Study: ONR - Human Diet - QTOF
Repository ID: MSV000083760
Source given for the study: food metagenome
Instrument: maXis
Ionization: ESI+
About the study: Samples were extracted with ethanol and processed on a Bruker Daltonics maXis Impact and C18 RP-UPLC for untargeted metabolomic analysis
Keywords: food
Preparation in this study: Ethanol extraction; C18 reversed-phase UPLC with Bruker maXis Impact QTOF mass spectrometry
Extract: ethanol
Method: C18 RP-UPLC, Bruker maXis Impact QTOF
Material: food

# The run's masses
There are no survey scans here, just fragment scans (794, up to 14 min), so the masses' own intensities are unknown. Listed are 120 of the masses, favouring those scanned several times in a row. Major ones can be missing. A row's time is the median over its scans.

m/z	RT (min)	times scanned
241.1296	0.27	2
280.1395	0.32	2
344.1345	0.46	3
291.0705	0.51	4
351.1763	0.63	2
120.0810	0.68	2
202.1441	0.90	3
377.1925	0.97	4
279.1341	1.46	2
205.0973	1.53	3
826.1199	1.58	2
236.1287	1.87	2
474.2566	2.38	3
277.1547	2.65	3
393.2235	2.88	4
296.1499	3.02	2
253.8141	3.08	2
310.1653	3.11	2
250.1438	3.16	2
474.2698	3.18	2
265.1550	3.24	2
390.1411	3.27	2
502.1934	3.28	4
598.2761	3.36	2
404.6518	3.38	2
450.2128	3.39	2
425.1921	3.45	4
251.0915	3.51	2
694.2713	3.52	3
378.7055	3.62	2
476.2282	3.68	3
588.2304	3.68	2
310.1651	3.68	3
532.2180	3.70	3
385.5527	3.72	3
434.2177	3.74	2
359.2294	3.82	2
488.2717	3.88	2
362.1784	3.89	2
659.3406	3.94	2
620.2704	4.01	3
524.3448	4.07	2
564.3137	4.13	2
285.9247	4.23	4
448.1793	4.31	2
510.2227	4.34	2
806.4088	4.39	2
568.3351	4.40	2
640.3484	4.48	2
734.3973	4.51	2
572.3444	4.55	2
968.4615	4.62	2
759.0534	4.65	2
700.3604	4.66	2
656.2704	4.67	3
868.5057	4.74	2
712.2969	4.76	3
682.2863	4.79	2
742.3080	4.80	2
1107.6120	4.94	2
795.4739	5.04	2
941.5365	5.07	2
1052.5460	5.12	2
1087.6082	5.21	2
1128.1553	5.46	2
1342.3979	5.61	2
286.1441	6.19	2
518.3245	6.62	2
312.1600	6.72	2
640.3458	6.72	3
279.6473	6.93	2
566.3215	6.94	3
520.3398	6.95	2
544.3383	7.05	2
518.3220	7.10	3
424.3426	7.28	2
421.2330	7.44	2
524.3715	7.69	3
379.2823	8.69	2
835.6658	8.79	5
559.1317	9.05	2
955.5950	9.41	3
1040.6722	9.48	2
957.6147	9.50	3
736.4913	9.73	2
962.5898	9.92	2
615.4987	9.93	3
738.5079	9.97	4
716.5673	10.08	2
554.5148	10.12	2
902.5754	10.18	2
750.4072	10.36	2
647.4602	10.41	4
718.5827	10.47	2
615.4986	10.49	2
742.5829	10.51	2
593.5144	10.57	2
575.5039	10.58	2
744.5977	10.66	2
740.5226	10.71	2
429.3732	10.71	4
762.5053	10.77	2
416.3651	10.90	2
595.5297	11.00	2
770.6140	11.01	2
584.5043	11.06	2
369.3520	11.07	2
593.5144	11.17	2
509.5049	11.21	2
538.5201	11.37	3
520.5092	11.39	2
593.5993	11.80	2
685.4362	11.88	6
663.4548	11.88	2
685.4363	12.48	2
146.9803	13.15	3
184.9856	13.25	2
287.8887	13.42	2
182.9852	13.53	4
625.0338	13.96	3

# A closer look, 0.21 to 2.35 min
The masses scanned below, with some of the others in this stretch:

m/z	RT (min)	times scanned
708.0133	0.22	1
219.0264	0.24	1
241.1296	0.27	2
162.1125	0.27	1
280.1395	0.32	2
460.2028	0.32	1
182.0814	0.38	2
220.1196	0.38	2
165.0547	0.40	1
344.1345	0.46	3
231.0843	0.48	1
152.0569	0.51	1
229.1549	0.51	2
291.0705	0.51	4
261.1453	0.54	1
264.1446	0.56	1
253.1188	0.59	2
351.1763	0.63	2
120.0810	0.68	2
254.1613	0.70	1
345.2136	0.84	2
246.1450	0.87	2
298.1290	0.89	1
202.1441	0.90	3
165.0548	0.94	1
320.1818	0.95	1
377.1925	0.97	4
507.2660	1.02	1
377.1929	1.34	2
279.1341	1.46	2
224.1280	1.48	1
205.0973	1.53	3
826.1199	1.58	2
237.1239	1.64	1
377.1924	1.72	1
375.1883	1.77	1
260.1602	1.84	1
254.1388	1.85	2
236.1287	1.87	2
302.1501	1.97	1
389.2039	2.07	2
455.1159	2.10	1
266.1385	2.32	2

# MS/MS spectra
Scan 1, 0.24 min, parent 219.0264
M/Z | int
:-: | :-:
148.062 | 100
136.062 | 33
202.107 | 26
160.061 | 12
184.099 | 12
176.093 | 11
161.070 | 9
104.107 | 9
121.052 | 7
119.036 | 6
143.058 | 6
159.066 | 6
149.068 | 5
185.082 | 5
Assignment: Best ion formula, uncertain: C9H8NaO5+. Another ion of the same compound would help confirm this. Much of the strong signal is not assigned to this ion.

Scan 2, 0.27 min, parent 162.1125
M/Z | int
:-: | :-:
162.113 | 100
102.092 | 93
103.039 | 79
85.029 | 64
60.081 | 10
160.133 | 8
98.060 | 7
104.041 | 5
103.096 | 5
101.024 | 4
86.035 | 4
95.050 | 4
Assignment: Ion formula C7H16NO3+; adduct and structure open.
Peaks: 60.081 C3H10N+ | 85.029 C4H5O2+ | 95.050 C6H7O+ | 98.060 C5H8NO+ | 102.092 C5H12NO+ (loss of C2H4O2) | 103.039 C4H7O3+ (loss of C3H9N) | 162.113 C7H16NO3+ (precursor)

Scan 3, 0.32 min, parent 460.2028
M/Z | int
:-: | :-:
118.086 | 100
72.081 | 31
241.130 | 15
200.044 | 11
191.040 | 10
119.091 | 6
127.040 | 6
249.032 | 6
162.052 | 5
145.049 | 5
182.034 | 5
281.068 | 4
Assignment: Fragments with one fitting formula: 118.086 C5H12NO2+, 72.081 C4H10N+.

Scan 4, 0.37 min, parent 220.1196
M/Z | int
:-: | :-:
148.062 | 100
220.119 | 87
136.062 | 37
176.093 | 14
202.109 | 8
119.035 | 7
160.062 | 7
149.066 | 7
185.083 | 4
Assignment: Likely Zeatin, CC(=CCNc1nc[nH]c2ncnc1-2)CO (C10H13N5O, [M+H]+). Likely class: Imidazopyrimidines.
Possible structures for C10H13N5O [M+H]+ (probability): Zeatin, CC(=CCNc1nc[nH]c2ncnc1-2)CO, p=0.88 | none of these, p=0.12
Peaks: 119.035 C5H3N4+ from *c1nc[nH]c2ncnc1-2 | 136.062 C5H6N5+ protonated adenine | 148.062 C6H6N5+ from *CNc1nc[nH]c2ncnc1-2 | 160.062 C7H6N5+ (loss of C3H8O) | 176.093 C8H10N5+ (loss of C2H4O) | 185.083 C10H9N4+ (loss of H2O + NH3) | 202.109 C10H12N5+ (loss of H2O) | 220.119 C10H14N5O+ (precursor)

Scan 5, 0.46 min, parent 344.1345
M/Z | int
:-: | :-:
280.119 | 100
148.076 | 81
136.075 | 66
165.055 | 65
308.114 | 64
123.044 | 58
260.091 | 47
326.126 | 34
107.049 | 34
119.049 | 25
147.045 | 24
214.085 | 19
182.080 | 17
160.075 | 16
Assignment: [M+H]+ of C15H21NO8; probably N-Fructosyl tyrosine, O=C(O)C(Cc1ccc(O)cc1)NCC1(O)OC(CO)C(O)C1O or a near isomer. Likely class: Carboxylic acids and derivatives.
Possible structures for C15H21NO8 [M+H]+ (probability): N-(1-deoxy-fructopyranos-1-yl)-tyrosine betaine, O=C(O)C(Cc1ccc(O)cc1)NCC1(O)OCC(O)C(O)C1O, p=0.16 | N-Fructosyl tyrosine, O=C(O)C(Cc1ccc(O)cc1)NCC1(O)OC(CO)C(O)C1O, p=0.16 | O=C(O)C(Cc1ccc(O)cc1)NCC(=O)C(O)C(O)C(O)CO, p=0.04 | none of these, p=0.64
Peaks: 107.049 C7H7O+ | 119.049 C8H7O+ | 123.044 C7H7O2+ | 136.075 C8H10NO+ | 147.045 C9H7O2+ | 148.076 C9H10NO+ | 160.075 C10H10NO+ | 165.055 C9H9O3+ | 182.080 C9H12NO3+ | 260.091 C14H14NO4+ | 280.119 C14H18NO5+ (loss of CH2O2 + H2O) | 308.114 C15H18NO6+ (loss of 2 H2O)

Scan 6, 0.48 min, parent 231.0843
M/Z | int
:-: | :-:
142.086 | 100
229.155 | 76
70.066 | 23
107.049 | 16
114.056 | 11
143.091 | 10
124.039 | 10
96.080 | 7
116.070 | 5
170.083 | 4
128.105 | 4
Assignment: Fragments with one fitting formula: 124.039 C6H6NO2+, 107.049 C7H7O+, 70.066 C4H8N+.

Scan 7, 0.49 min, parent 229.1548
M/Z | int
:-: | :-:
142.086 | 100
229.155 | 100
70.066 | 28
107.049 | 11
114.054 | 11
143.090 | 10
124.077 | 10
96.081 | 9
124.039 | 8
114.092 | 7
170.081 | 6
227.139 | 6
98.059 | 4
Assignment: Tentatively Tmap, CC(C(=O)N1CCCC1C(=O)[O-])[N+](C)(C)C (C11H21N2O3, [M]+).
Possible structures (probability): Tmap, CC(C(=O)N1CCCC1C(=O)[O-])[N+](C)(C)C as [M]+, p=0.65 | C[N+](C)(C)CCC(=O)N1CCCC1C(=O)O as [M]+ (in silico), p=0.03 | none of these, p=0.32
Peaks: 70.066 C4H8N+ | 96.081 C6H10N+ | 98.059 C5H8NO+ | 107.049 C7H7O+ | 114.054 C5H8NO2+ | 114.092 C6H12NO+ | 124.039 C6H6NO2+ | 124.077 C7H10NO+ | 142.086 C7H12NO2+ (loss of C4H9NO) | 170.081 C8H12NO3+ (loss of C3H9N) | 229.155 C11H21N2O3+ (precursor)

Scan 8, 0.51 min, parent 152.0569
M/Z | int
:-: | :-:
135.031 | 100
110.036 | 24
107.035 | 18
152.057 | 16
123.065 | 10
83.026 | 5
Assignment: Ion formula C5H6N5O+; adduct and structure open. Likely class: Imidazopyrimidines. A better scan would help confirm this.
Peaks: 107.035 C4H3N4+ (loss of CH3NO) | 135.031 C5H3N4O+ (loss of NH3) | 152.057 C5H6N5O+ (precursor)

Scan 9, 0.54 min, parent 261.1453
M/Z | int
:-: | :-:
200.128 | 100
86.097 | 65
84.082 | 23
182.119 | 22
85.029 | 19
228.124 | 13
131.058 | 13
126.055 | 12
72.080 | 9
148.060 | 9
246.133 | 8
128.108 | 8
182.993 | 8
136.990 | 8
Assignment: Likely formula C11H20N2O5 ([M+H]+, ion C11H21N2O5+). Likely class: Carboxylic acids and derivatives.
Peaks: 72.080 C4H10N+ | 85.029 C4H5O2+ | 86.097 C5H12N+ | 126.055 C6H8NO2+ | 128.108 C7H14NO+ | 148.060 C5H10NO4+ | 200.128 C10H18NO3+ (loss of CH3NO2)

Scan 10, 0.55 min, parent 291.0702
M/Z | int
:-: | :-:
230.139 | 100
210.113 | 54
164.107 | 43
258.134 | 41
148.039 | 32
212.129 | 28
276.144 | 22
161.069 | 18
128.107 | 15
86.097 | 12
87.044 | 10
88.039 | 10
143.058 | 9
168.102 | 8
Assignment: Ion formula C10H12N4NaO5+; adduct and structure open. Much of the strong signal is not assigned to this ion.

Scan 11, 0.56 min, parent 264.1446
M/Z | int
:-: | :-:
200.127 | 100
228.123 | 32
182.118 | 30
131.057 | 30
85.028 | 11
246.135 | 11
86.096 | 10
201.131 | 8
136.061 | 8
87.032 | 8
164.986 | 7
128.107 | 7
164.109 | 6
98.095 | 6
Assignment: Likely formula C11H21NO6 ([M+H]+, ion C11H22NO6+). Likely class: Carboxylic acids and derivatives.
Possible structures for C11H21NO6 [M+H]+ (probability): CC(C)CC(NCC(=O)C(O)C(O)CO)C(=O)O, p=0.19 | CC(C)CC(NCC1(O)OCC(O)C1O)C(=O)O (in silico), p=0.16 | none of these, p=0.65
Peaks: 85.028 C4H5O2+ | 86.096 C5H12N+ | 128.107 C7H14NO+ | 136.061 C4H10NO4+ | 182.118 C10H16NO2+ | 200.127 C10H18NO3+ (loss of CH2O2 + H2O) | 228.123 C11H18NO4+ (loss of 2 H2O)

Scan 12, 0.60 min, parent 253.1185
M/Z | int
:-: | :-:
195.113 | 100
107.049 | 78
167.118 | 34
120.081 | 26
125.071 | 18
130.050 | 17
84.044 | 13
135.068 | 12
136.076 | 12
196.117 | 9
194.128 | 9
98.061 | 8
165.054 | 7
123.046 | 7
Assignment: Likely formula C12H16N2O4 ([M+H]+, ion C12H17N2O4+). Likely class: Carboxylic acids and derivatives.
Possible structures for C12H16N2O4 [M+H]+ (probability): NC(CCC(=O)NCc1ccc(O)cc1)C(=O)O, p=0.10 | NC(=O)CCC(NCc1ccc(O)cc1)C(=O)O, p=0.04 | none of these, p=0.86
Peaks: 84.044 C4H6NO+ | 98.061 C5H8NO+ | 107.049 C7H7O+ | 120.081 C8H10N+ | 125.071 C6H9N2O+ | 130.050 C5H8NO3+ | 135.068 C8H9NO+• | 136.076 C8H10NO+ | 165.054 C9H9O3+ (loss of C3H8N2O) | 167.118 C9H15N2O+ (loss of C3H2O3) | 195.113 C10H15N2O2+ (loss of C2H2O2)

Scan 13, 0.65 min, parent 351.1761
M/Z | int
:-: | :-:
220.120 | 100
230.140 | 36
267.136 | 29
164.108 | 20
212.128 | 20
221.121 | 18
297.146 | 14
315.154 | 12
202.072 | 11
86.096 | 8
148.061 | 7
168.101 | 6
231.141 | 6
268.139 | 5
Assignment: Ion formula C14H27N2O8+; adduct and structure open. A better scan would help confirm this.

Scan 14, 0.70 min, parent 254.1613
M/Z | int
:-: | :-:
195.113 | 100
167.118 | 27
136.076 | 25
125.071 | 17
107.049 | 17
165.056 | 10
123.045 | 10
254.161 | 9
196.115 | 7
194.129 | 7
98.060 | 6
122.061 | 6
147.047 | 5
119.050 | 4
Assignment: Tentatively Verpacamide A, NC(N)=NCCCC1NC(=O)C2CCCN2C1=O or a related isomer (C11H19N5O2, [M+H]+). Likely class: Carboxylic acids and derivatives.
Peaks: 98.060 C5H8NO+ | 107.049 C7H7O+ | 119.050 C8H7O+ | 122.061 C7H8NO+ | 123.045 C7H7O2+ | 125.071 C6H9N2O+ | 136.076 C8H10NO+ | 167.118 C9H15N2O+ (loss of C2H5N3O) | 194.129 C10H16N3O+ (loss of CH4N2O) | 195.113 C10H15N2O2+ (loss of CH5N3) | 254.161 C11H20N5O2+ (precursor)

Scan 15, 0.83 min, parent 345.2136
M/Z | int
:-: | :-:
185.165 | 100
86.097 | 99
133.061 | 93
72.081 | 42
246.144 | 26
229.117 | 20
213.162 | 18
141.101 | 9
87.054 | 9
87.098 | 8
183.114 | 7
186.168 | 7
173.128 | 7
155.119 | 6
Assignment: Likely formula C15H28N4O5 ([M+H]+, ion C15H29N4O5+). Likely class: Polypeptides.
Possible structures for C15H28N4O5 [M+H]+ (probability): Val-Leu-Asn, CC(C)CC(NC(=O)C(N)C(C)C)C(=O)NC(CC(N)=O)C(=O)O, p=0.21 | Val-Ile-Asn, CCC(C)C(NC(=O)C(N)C(C)C)C(=O)NC(CC(N)=O)C(=O)O, p=0.08 | none of these, p=0.71
Peaks: 72.081 C4H10N+ | 86.097 C5H12N+ | 133.061 C4H9N2O3+ | 155.119 C8H15N2O+ | 173.128 C8H17N2O2+ | 185.165 C10H21N2O+ | 246.144 C10H20N3O4+ (loss of C5H9NO)

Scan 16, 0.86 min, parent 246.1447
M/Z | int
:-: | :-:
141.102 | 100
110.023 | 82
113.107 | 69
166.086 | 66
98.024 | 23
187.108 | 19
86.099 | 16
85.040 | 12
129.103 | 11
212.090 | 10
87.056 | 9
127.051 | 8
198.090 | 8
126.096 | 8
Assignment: Tentatively Asn-Leu, CC(C)CC(NC(=O)C(N)CC(N)=O)C(=O)O or a related isomer (C10H19N3O4, [M+H]+). Likely class: Carboxylic acids and derivatives.
Peaks: 85.040 C3H5N2O+ | 87.056 C3H7N2O+ | 98.024 C4H4NO2+ | 110.023 C5H4NO2+ | 113.107 C6H13N2+ | 127.051 C5H7N2O2+ | 129.103 C6H13N2O+ | 141.102 C7H13N2O+ | 166.086 C9H12NO2+ | 187.108 C8H15N2O3+ (loss of C2H5NO)

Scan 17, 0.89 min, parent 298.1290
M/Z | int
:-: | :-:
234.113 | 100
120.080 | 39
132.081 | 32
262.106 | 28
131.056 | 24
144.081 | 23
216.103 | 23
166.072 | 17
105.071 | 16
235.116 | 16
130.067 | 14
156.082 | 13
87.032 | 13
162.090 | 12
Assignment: Likely formula C14H19NO6 ([M+H]+, ion C14H20NO6+). Likely class: Carboxylic acids and derivatives.
Possible structures for C14H19NO6 [M+H]+ (probability): O=C(O)C(Cc1ccccc1)NCC1(O)OCC(O)C1O, p=0.28 | O=CC(NC(Cc1ccccc1)C(=O)O)C(O)C(O)CO (in silico), p=0.05 | O=C(O)C(Cc1ccccc1)N=CC(O)C(O)C(O)CO (in silico), p=0.03 | none of these, p=0.64
Peaks: 120.080 C8H10N+ | 132.081 C9H10N+ | 144.081 C10H10N+ | 156.082 C11H10N+ | 216.103 C13H14NO2+ | 234.113 C13H16NO3+ (loss of CH2O2 + H2O)

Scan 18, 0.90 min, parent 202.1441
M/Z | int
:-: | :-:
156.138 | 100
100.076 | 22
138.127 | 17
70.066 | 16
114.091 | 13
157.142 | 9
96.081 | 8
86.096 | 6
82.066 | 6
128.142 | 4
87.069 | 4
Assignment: Likely formula C10H19NO3 ([M+H]+, ion C10H20NO3+). Likely class: Carboxylic acids and derivatives.
Possible structures for C10H19NO3 [M+H]+ (probability): CC(=O)C(C)NC(CC(C)C)C(=O)O (in silico), p=0.17 | 4-methyl-2-(2-oxobutylamino)pentanoic acid, CCC(=O)CNC(CC(C)C)C(=O)O, p=0.07 | none of these, p=0.76
Peaks: 70.066 C4H8N+ | 86.096 C5H12N+ | 96.081 C6H10N+ | 100.076 C5H10NO+ | 114.091 C6H12NO+ (loss of C4H8O2) | 156.138 C9H18NO+ (loss of CH2O2)

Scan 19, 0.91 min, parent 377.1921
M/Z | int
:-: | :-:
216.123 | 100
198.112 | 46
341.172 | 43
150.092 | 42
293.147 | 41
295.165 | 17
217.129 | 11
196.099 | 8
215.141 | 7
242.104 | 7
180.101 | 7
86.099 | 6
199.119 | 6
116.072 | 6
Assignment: Likely formula C16H28N2O8 ([M+H]+, ion C16H29N2O8+). Likely class: Carboxylic acids and derivatives.
Possible structures for C16H28N2O8 [M+H]+ (probability): CC(C)C(NCC(=O)C(O)C(O)C(O)CO)C(=O)N1CCCC1C(=O)O (in silico), p=0.14 | none of these, p=0.86
Peaks: 150.092 C9H12NO+ | 180.101 C10H14NO2+ | 198.112 C10H16NO3+ | 216.123 C10H18NO4+ | 242.104 C11H16NO5+ | 295.165 C15H23N2O4+ | 341.172 C16H25N2O6+ (loss of 2 H2O)

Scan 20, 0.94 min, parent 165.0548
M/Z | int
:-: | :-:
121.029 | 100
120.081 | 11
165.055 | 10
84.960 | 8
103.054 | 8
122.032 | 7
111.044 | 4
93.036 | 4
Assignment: Formula candidates: C9H9O3+ 0.88. If C9H9O3+: fragment formulas: 121.029 C7H5O2+, 111.044 C6H7O2+, 103.054 C8H7+.

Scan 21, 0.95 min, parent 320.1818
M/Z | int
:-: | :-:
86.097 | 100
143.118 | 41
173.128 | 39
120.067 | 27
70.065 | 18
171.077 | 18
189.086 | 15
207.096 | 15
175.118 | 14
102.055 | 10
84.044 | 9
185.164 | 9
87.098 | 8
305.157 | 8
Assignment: Likely formula C13H25N3O6 ([M+H]+, ion C13H26N3O6+). Likely class: Polypeptides.
Peaks: 70.065 C4H8N+ | 84.044 C4H6NO+ | 86.097 C5H12N+ | 102.055 C4H8NO2+ | 143.118 C7H15N2O+ | 171.077 C7H11N2O3+ | 185.164 C10H21N2O+

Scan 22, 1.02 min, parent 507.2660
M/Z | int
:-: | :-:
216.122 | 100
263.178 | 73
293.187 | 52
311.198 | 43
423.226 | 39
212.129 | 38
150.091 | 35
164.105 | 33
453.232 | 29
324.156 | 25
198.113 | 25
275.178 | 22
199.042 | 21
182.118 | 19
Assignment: Likely formula C21H38N4O10 ([M+H]+, ion C21H39N4O10+). Likely class: Carboxylic acids and derivatives.
Possible structures for C21H38N4O10 [M+H]+ (probability): CC(C)CC(NC(=O)C(NCC(=O)C(O)C(O)C(O)CO)C(C)C)C(=O)NC(CC(N)=O)C(=O)O (in silico), p=0.11 | CCC(C)C(NC(=O)C(NCC(=O)C(O)C(O)C(O)CO)C(C)C)C(=O)NC(CC(N)=O)C(=O)O (in silico), p=0.05 | none of these, p=0.84
Peaks: 150.091 C9H12NO+ | 182.118 C10H16NO2+ | 198.113 C10H16NO3+ | 212.129 C11H18NO3+ | 293.187 C16H25N2O3+ | 311.198 C16H27N2O4+ | 324.156 C17H24O6+• | 423.226 C20H31N4O6+

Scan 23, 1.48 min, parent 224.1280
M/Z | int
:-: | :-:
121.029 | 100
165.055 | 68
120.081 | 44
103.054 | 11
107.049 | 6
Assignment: Likely formula C12H18NO3 ([M]+, ion C12H18NO3+). Likely class: Benzene and substituted derivatives.
Possible structures for C12H18NO3 [M]+ (probability): 4-Hydroxybenzoylcholine, C[N+](C)(C)CCOC(=O)c1ccc(O)cc1, p=0.26 | none of these, p=0.74
Peaks: 103.054 C8H7+ | 107.049 C7H7O+ | 120.081 C8H10N+ | 121.029 C7H5O2+ | 165.055 C9H9O3+ (loss of C3H9N)

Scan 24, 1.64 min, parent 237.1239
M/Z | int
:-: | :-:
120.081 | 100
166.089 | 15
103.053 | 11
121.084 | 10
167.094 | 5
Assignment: Likely formula C12H16N2O3 ([M+H]+, ion C12H17N2O3+). Likely class: Carboxylic acids and derivatives.
Peaks: 120.081 C8H10N+

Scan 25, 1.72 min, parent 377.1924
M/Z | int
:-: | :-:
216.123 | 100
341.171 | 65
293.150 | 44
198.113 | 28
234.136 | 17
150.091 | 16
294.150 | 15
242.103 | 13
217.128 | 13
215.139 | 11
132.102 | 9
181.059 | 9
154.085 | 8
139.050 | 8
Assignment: Likely formula C16H28N2O8 ([M+H]+, ion C16H29N2O8+). Likely class: Carboxylic acids and derivatives.
Possible structures for C16H28N2O8 [M+H]+ (probability): CC(C)C(NCC(=O)C(O)C(O)C(O)CO)C(=O)N1CCCC1C(=O)O (in silico), p=0.14 | none of these, p=0.86
Peaks: 132.102 C6H14NO2+ | 139.050 C6H7N2O2+ | 198.113 C10H16NO3+ | 215.139 C10H19N2O3+ | 216.123 C10H18NO4+ | 234.136 C13H18N2O2+• | 242.103 C11H16NO5+ | 293.150 C15H21N2O4+ | 341.171 C16H25N2O6+ (loss of 2 H2O)

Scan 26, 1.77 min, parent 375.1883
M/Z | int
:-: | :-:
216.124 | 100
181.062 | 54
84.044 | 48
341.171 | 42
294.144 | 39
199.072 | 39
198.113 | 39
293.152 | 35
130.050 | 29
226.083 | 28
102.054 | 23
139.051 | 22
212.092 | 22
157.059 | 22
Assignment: Likely formula C15H26N4O7 ([M+H]+, ion C15H27N4O7+).
Possible structures for C15H26N4O7 [M+H]+ (probability): Glu-Asn-Leu, CC(C)CC(NC(=O)C(CC(N)=O)NC(=O)C(N)CCC(=O)O)C(=O)O, p=0.10 | Glu-Asn-Ile, CCC(C)C(NC(=O)C(CC(N)=O)NC(=O)C(N)CCC(=O)O)C(=O)O, p=0.05 | none of these, p=0.85
Peaks: 84.044 C4H6NO+ | 102.054 C4H8NO2+ | 130.050 C5H8NO3+ | 139.051 C6H7N2O2+ | 181.062 C8H9N2O3+ | 198.113 C10H16NO3+ | 199.072 C8H11N2O4+ | 212.092 C10H14NO4+ | 216.124 C10H18NO4+ | 226.083 C9H12N3O4+

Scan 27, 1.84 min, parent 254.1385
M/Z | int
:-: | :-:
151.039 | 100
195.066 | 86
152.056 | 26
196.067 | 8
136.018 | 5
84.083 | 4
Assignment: Likely formula C13H20NO4 ([M]+, ion C13H20NO4+). Likely class: Benzene and substituted derivatives.
Possible structures for C13H20NO4 [M]+ (probability): 2-(4-hydroxy-3-methoxybenzoyl)oxyethyl-trimethylazanium, COc1cc(C(=O)OCC[N+](C)(C)C)ccc1O (in silico), p=0.19 | none of these, p=0.81
Peaks: 151.039 C8H7O3+ | 195.066 C10H11O4+ (loss of C3H9N)

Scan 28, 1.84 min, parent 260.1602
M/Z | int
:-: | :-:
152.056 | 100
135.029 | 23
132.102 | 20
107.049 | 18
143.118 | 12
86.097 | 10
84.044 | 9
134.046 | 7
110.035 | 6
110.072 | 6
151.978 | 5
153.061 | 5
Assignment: Fragments with one fitting formula: 143.118 C7H15N2O+, 134.046 C5H4N5+, 132.102 C6H14NO2+, 110.072 C5H8N3+, 107.049 C7H7O+, 84.044 C4H6NO+.

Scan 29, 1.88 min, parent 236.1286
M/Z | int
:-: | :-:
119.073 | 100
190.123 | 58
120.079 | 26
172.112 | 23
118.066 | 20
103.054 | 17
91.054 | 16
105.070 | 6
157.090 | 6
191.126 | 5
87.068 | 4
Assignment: Likely formula C13H17NO3 ([M+H]+, ion C13H18NO3+). Likely class: Carboxylic acids and derivatives.
Possible structures for C13H17NO3 [M+H]+ (probability): CC(=O)C(C)NC(Cc1ccccc1)C(=O)O (in silico), p=0.19 | none of these, p=0.81
Peaks: 91.054 C7H7+ | 103.054 C8H7+ | 105.070 C8H9+ | 118.066 C8H8N+ | 119.073 C8H9N+• | 172.112 C12H14N+ (loss of CH2O2 + H2O) | 190.123 C12H16NO+ (loss of CH2O2)

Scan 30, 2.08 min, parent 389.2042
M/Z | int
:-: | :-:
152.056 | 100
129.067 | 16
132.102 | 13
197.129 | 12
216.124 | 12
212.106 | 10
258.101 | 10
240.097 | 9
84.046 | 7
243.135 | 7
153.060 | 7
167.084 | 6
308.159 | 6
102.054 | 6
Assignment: Fragments with one fitting formula: 132.102 C6H14NO2+, 129.067 C5H9N2O2+.

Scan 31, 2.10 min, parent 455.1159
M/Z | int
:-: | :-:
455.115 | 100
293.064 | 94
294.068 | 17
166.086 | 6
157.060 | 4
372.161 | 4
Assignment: Likely formula C18H24O12 ([M+Na]+, ion C18H24NaO12+).
Peaks: 293.064 C12H14NaO7+ | 455.115 C18H24NaO12+ (precursor)

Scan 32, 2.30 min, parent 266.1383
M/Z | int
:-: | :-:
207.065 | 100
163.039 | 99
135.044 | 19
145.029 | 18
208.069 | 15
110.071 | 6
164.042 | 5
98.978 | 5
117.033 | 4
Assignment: Tentatively Caffeoylcholine, C[N+](C)(C)CCOC(=O)C=Cc1ccc(O)c(O)c1 (C14H20NO4, [M]+). Likely class: Cinnamic acids and derivatives.
Possible structures for C14H20NO4 [M]+ (probability): Caffeoylcholine, C[N+](C)(C)CCOC(=O)C=Cc1ccc(O)c(O)c1, p=0.69 | none of these, p=0.31
Peaks: 117.033 C8H5O+ | 135.044 C8H7O2+ | 145.029 C9H5O2+ | 163.039 C9H7O3+ | 207.065 C11H11O4+ (loss of C3H9N)

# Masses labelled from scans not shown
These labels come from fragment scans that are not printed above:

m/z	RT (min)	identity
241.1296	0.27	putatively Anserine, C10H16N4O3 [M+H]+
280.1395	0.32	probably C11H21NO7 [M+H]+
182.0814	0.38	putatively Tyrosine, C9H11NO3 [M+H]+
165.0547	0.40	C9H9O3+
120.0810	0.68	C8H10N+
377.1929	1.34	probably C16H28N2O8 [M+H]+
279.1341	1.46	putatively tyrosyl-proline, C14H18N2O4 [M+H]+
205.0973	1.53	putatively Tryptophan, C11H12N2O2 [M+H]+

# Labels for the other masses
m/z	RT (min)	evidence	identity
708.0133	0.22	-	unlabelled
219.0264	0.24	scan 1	tentatively C9H8NaO5+ (the spectrum may be mixed)
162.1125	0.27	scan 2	C7H16NO3+
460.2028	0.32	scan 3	unlabelled
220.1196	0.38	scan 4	likely Zeatin, C10H13N5O [M+H]+
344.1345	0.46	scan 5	likely N-Fructosyl tyrosine or an isomer, C15H21NO8 [M+H]+
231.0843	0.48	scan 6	unlabelled
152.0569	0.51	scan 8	probably C5H6N5O+
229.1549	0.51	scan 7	tentatively Tmap, C11H21N2O3 [M]+
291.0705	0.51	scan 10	probably C10H12N4NaO5+ (the spectrum may be mixed)
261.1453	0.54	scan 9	probably C11H20N2O5 [M+H]+
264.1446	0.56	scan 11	probably C11H21NO6 [M+H]+
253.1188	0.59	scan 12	probably C12H16N2O4 [M+H]+
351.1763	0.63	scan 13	probably C14H27N2O8+
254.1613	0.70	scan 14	tentatively Verpacamide A or an isomer, C11H19N5O2 [M+H]+
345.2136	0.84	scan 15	probably C15H28N4O5 [M+H]+
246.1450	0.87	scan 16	tentatively Asn-Leu or an isomer, C10H19N3O4 [M+H]+
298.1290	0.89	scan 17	probably C14H19NO6 [M+H]+
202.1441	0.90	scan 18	probably C10H19NO3 [M+H]+
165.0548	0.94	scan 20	unlabelled
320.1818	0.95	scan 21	probably C13H25N3O6 [M+H]+
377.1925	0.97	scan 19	probably C16H28N2O8 [M+H]+
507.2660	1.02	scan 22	probably C21H38N4O10 [M+H]+
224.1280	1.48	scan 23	probably C12H18NO3 [M]+
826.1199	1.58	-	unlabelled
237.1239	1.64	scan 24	probably C12H16N2O3 [M+H]+
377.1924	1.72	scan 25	probably C16H28N2O8 [M+H]+
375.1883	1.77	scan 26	probably C15H26N4O7 [M+H]+
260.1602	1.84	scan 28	unlabelled
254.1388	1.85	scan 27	probably C13H20NO4 [M]+
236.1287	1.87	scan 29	probably C13H17NO3 [M+H]+
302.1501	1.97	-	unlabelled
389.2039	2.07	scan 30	unlabelled
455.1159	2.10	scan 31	probably C18H24O12 [M+Na]+
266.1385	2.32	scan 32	tentatively Caffeoylcholine, C14H20NO4 [M]+